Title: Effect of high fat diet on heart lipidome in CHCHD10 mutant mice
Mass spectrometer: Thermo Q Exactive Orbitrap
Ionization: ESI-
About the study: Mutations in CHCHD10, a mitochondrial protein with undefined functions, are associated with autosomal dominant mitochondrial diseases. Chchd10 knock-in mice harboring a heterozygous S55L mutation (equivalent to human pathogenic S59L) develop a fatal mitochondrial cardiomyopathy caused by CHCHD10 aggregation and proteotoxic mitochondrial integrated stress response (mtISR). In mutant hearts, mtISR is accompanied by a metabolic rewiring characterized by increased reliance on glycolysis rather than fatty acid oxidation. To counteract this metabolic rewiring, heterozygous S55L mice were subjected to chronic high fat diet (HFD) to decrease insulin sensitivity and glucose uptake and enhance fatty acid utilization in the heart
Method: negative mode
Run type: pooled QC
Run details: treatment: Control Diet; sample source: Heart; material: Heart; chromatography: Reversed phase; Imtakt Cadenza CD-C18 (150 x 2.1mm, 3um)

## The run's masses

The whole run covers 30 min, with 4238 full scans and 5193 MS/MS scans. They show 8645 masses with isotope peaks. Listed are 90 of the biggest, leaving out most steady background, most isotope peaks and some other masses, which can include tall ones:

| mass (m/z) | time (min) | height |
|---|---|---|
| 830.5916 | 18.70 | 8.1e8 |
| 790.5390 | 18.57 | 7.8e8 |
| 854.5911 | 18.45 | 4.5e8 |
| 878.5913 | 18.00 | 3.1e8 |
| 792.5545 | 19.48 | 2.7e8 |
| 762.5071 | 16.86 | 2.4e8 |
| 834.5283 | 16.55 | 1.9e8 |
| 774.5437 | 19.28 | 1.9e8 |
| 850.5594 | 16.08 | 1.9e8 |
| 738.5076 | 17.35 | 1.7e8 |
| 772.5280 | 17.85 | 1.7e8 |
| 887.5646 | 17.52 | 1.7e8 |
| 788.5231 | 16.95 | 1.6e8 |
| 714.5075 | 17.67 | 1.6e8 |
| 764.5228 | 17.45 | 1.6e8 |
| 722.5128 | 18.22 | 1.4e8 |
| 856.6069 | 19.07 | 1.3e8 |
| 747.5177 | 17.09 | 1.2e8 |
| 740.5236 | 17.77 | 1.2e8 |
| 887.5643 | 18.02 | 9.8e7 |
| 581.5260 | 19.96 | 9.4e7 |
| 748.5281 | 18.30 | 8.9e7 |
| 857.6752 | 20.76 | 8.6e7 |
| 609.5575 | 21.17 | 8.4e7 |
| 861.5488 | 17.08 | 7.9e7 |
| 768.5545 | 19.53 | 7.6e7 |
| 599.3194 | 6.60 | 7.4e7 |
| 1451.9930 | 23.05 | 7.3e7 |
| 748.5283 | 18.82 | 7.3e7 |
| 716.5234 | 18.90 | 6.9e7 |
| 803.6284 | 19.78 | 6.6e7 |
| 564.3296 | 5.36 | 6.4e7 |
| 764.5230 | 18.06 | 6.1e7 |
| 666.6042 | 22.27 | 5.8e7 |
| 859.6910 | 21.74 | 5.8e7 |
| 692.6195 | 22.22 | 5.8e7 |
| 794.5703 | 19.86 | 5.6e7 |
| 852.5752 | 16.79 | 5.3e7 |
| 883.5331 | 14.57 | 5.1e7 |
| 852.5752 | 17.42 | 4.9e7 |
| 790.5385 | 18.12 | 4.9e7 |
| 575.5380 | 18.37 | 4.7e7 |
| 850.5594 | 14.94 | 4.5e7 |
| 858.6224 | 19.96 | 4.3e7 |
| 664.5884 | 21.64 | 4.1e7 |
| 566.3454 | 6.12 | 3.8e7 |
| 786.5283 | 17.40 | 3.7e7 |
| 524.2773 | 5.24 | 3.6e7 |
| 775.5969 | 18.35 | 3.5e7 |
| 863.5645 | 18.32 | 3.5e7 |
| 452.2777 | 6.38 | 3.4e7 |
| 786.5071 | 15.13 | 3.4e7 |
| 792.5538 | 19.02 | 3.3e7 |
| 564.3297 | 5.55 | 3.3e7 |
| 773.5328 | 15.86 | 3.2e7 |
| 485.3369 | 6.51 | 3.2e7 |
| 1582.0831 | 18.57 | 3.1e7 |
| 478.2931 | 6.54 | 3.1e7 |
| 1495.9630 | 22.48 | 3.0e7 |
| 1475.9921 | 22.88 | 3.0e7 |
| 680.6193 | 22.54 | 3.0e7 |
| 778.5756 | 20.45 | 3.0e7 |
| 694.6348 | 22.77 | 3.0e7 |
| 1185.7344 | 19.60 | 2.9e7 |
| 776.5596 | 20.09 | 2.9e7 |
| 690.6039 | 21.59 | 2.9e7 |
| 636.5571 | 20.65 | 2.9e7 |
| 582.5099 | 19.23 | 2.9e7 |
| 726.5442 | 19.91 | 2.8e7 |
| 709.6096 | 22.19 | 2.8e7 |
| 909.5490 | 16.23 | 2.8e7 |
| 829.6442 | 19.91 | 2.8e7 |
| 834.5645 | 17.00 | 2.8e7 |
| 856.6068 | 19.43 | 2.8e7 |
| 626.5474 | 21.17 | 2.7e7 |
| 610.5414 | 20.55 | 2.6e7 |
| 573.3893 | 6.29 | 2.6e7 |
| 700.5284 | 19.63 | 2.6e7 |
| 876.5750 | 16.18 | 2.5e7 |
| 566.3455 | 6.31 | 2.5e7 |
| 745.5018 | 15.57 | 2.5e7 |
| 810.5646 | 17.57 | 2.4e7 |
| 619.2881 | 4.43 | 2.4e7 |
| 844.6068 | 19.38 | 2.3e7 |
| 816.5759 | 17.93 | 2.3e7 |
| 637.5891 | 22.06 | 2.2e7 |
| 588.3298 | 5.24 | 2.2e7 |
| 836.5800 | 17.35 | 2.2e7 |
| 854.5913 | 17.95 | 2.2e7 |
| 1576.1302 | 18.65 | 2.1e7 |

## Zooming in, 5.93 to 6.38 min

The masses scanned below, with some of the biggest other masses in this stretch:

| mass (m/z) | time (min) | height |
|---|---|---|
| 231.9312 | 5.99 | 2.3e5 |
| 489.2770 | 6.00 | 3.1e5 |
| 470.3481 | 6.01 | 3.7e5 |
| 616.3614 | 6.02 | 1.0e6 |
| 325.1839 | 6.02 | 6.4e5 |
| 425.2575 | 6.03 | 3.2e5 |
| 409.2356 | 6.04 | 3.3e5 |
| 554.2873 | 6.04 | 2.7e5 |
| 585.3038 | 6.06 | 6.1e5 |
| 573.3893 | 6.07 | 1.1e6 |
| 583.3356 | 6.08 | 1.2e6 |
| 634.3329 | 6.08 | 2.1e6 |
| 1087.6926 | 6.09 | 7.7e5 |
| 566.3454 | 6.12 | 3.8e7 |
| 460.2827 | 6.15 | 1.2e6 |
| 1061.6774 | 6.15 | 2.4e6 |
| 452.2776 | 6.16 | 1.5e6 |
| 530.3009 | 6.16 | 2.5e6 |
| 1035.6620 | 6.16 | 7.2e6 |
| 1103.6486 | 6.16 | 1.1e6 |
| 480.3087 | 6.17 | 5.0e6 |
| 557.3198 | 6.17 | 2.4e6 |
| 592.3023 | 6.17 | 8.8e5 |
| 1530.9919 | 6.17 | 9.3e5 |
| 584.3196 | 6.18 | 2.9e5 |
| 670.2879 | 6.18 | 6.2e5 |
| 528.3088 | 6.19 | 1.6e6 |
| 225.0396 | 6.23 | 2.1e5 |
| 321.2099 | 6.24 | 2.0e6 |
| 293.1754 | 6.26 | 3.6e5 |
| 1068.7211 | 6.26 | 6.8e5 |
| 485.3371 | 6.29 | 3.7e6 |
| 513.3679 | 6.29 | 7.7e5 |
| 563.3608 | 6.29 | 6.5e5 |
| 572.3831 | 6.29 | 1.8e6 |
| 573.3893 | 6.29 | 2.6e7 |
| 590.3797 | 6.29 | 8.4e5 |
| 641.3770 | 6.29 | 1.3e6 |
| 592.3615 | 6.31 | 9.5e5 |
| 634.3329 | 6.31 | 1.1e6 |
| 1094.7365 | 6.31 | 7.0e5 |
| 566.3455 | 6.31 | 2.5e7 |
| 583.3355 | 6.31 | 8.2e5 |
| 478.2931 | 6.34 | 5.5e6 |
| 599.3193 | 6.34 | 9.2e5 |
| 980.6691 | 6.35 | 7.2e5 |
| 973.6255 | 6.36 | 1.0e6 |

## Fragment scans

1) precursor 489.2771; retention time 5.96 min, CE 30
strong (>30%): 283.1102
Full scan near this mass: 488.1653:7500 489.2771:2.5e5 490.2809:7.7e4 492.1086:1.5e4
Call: Best ion formula, uncertain: C28H42O5P-.

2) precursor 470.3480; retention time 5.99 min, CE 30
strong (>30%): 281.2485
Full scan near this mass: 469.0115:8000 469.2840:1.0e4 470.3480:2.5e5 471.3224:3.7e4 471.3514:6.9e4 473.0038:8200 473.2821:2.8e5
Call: Composition C26H48NO6-; not identified further. Likely class: Fatty Acyls.

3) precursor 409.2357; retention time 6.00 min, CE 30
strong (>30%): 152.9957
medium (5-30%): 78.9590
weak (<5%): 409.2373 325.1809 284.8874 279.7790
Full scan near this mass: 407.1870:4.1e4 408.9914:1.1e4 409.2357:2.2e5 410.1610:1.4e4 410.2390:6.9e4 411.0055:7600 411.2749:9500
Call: Assigned ions: 152.9957 C3H6O5P-, 78.9590 O3P-. Probably LPA 16:0, C19H39O7P, as [M-H]-.

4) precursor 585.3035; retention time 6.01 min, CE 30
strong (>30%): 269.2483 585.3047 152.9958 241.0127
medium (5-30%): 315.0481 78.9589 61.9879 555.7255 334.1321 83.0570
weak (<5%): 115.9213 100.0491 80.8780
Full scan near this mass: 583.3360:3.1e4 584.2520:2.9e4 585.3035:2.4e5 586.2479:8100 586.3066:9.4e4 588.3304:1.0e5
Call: Fragment formulas: 269.2483 C17H33O2-, 152.9958 C3H6O5P-. Level 3: LPI 17:0 | C26H51O12P | [M-H]-.

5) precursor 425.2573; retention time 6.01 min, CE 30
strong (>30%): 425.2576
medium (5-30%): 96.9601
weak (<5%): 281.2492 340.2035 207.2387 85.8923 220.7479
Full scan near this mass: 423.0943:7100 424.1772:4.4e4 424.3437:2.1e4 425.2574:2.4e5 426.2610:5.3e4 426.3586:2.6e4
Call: Ranked ion formulas (unconfirmed): C20H41O7S- 0.11. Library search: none.

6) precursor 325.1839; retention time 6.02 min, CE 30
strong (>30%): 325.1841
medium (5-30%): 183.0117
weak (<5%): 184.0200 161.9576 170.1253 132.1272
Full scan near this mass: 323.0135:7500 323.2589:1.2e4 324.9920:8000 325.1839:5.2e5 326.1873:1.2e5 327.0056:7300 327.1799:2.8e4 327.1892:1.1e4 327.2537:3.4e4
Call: Likely Dodecylbenzenesulfonic acid, CCCCCCCCCCCCc1ccc(S(=O)(=O)O)cc1 or a close isomer (C18H30O3S, [M-H]-). Likely class: Benzene and substituted derivatives.
Candidates for C18H30O3S [M-H]-, with the chance of each: Dodecylbenzenesulfonic acid, CCCCCCCCCCCCc1ccc(S(=O)(=O)O)cc1, p=44%; 4-dodecan-3-ylbenzenesulfonic acid, CCCCCCCCCC(CC)c1ccc(S(=O)(=O)O)cc1, p=10%; 2-dodecylbenzenesulfonic acid, CCCCCCCCCCCCc1ccccc1S(=O)(=O)O, p=4%; not listed, p=42%

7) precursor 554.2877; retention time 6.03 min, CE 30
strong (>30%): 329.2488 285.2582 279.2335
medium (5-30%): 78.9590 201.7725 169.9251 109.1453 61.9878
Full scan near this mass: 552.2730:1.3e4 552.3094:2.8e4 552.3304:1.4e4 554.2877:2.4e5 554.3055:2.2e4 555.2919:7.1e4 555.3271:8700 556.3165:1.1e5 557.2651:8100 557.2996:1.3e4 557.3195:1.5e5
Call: Assigned product ions: 329.2488 C22H33O2-, 285.2582 C21H33-, 279.2335 C18H31O2-. Best ion formula, uncertain: C28H45NO8P-. Likely class: Glycerophospholipids.

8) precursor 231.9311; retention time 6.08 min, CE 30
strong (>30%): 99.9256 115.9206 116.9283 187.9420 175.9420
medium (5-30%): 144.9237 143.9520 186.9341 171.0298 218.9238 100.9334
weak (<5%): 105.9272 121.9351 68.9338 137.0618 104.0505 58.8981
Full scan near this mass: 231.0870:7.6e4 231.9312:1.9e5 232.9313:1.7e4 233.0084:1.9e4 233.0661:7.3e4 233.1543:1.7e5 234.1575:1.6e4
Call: Likely inorganic or metal-containing ion.

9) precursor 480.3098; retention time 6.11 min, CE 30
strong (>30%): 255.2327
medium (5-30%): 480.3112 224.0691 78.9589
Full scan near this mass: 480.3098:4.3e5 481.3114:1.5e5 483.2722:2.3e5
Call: Peaks explained: 255.2327 C16H31O2-, 224.0691 C7H15NO5P-, 78.9589 O3P-. Likely formula C23H48NO7P ([M-H]-, ion C23H47NO7P-). Likely class: Glycerophospholipids.

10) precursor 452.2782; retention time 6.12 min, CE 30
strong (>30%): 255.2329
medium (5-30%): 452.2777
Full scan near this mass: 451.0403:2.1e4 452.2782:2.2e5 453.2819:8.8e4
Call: A weak lead: LPE 16:0, C21H44NO7P, [M-H]-.

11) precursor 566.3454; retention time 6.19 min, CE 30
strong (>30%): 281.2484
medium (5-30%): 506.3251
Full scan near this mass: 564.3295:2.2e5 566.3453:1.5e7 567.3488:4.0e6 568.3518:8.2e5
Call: Assigned ions: 506.3251 C25H49NO7P-, 281.2484 C18H33O2-. Likely formula C26H52NO7P ([M+HCOO]-, ion C27H53NO9P-). Likely class: Glycerophospholipids.

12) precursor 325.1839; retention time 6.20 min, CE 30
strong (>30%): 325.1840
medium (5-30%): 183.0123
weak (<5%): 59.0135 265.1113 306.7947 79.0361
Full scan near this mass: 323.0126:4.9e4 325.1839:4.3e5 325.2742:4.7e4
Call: Assigned product ions: 183.0123 C8H7O3S-, 59.0135 C2H3O2-. Best ion formula, uncertain: C18H29O3S-. Likely class: Benzene and substituted derivatives.

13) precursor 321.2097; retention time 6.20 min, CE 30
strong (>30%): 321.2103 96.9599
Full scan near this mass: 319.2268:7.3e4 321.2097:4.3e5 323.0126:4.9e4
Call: Best ion formula, uncertain: C16H33O4S-. Likely class: Organic sulfuric acids and derivatives.
Candidates for C16H34O4S [M-H]-, with the chance of each: Hexadecyl sulfate, CCCCCCCCCCCCCCCCOS(=O)(=O)O, p=24%; 2-hexyldecyl hydrogen sulfate, CCCCCCCCC(CCCCCC)COS(=O)(=O)O, p=4%; hexadecan-2-yl hydrogen sulfate, CCCCCCCCCCCCCCC(C)OS(=O)(=O)O, p=3%; not listed, p=69%

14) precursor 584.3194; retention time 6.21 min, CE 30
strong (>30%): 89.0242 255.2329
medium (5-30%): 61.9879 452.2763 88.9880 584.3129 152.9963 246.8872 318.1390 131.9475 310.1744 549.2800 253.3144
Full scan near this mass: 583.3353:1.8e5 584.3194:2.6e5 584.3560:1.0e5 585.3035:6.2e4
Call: Precursor loses C5H8O4 to 452.2763. No formula scored well. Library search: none.

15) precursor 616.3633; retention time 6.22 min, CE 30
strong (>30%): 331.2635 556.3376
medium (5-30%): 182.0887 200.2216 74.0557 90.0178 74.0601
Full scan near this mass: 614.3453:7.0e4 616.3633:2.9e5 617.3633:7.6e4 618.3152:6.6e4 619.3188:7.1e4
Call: Fragment formulas: 331.2635 C22H35O2-, 74.0601 C3H8NO-. Level 3: LPC 22:4 | C30H54NO7P | [M+HCOO]-.

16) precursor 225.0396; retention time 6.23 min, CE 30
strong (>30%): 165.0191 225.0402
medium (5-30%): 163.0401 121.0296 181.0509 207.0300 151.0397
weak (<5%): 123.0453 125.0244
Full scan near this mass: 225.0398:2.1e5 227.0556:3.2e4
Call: Assigned product ions: 165.0191 C8H5O4-, 163.0401 C9H7O3-, 121.0296 C7H5O2-. Composition C10H9O6-; not identified further.

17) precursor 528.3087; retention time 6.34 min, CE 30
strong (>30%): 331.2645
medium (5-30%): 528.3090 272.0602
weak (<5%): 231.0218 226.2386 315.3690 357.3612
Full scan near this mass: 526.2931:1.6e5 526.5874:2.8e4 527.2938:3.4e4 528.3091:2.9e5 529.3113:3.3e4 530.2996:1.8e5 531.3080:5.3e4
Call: Assigned ions: 331.2645 C22H35O2-, 231.0218 C12H8O3P-. Probably LPE 22:4, C27H48NO7P, as [M-H]-.

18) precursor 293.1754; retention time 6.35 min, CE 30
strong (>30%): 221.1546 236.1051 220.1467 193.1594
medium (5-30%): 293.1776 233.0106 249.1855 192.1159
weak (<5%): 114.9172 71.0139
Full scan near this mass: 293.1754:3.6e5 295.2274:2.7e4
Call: Precursor loses CO2 to 249.1855. Fragment formulas: 249.1855 C16H25O2-, 221.1546 C14H21O2-, 193.1594 C13H21O-. Likely CC(C)(C)C1=CC(O)(CCC(=O)O)C=C(C(C)(C)C)C1=O or a close isomer (C17H26O4, [M-H]-). Likely class: Prenol lipids.
Candidates for C17H26O4 [M-H]-, with the chance of each: CC(C)(C)C1=CC(O)(CCC(=O)O)C=C(C(C)(C)C)C1=O, p=44%; not listed, p=56%

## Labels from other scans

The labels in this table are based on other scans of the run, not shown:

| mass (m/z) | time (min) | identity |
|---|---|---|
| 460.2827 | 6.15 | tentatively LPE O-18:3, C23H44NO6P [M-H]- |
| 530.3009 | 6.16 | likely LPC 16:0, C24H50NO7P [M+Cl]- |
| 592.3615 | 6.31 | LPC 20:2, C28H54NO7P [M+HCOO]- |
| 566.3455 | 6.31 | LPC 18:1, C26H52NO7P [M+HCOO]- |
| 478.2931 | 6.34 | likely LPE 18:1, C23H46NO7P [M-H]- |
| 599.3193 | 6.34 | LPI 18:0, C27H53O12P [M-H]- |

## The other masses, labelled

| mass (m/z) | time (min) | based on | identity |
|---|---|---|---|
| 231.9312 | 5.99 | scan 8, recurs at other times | probably an inorganic or metal-containing ion (perhaps background, or a peak's tail) |
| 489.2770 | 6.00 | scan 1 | tentatively C28H42O5P- |
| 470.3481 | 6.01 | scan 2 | C26H48NO6- |
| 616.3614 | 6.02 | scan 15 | LPC 22:4, C30H54NO7P [M+HCOO]- |
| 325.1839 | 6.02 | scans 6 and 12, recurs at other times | likely Dodecylbenzenesulfonic acid or an isomer, C18H30O3S [M-H]-, usually a lab contaminant (perhaps background, or a peak's tail) |
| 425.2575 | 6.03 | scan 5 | not assigned |
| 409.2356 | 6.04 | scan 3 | likely LPA 16:0, C19H39O7P [M-H]- |
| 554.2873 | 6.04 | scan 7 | tentatively C28H45NO8P- |
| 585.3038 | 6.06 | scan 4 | LPI 17:0, C26H51O12P [M-H]- |
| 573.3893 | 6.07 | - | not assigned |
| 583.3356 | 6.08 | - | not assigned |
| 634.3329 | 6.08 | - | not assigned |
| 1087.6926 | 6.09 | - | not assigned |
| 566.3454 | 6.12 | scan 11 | probably C26H52NO7P [M+HCOO]- |
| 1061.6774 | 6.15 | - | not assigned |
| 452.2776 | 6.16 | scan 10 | tentatively LPE 16:0, C21H44NO7P [M-H]- |
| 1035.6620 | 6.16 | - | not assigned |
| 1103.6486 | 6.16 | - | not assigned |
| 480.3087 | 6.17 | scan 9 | probably C23H48NO7P [M-H]- |
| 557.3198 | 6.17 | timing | probably [M+NO3]- of the molecule that gives 530.3009 (likely LPC 16:0) |
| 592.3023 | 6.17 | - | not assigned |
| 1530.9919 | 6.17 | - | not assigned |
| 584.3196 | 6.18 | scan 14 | not assigned |
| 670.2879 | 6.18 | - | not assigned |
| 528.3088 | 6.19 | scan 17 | likely LPE 22:4, C27H48NO7P [M-H]- |
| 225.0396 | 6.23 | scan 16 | C10H9O6- |
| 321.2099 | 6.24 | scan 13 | tentatively C16H33O4S- |
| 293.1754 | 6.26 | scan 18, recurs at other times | likely CC(C)(C)C1=CC(O)(CCC(=O)O)C=C(C(C)(C)C)C1=O or an isomer, C17H26O4 [M-H]-, usually a lab contaminant (perhaps background, or a peak's tail) |
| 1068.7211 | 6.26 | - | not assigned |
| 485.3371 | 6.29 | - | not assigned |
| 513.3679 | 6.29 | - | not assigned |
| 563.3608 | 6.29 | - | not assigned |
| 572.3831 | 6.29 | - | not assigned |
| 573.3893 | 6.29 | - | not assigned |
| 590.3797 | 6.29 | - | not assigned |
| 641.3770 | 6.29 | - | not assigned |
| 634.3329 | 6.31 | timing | probably [M+HCOO+HCOONa]- of the molecule that gives 566.3455 (LPC 18:1) |
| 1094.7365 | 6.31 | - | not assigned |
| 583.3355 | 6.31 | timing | probably [M+NO3]- of the molecule that gives 566.3455 (LPC 18:1) |
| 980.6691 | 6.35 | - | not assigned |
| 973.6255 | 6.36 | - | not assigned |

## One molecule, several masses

- At 6.16 min, 2 masses probably come from one molecule, likely LPC 16:0 (C24H50NO7P): 530.3009 [M+Cl]- and 557.3198 [M+NO3]-.
- At 6.31 min, 3 masses probably come from one molecule, LPC 18:1 (C26H52NO7P): 566.3455 [M+HCOO]-, 583.3355 [M+NO3]- and 634.3329 [M+HCOO+HCOONa]-.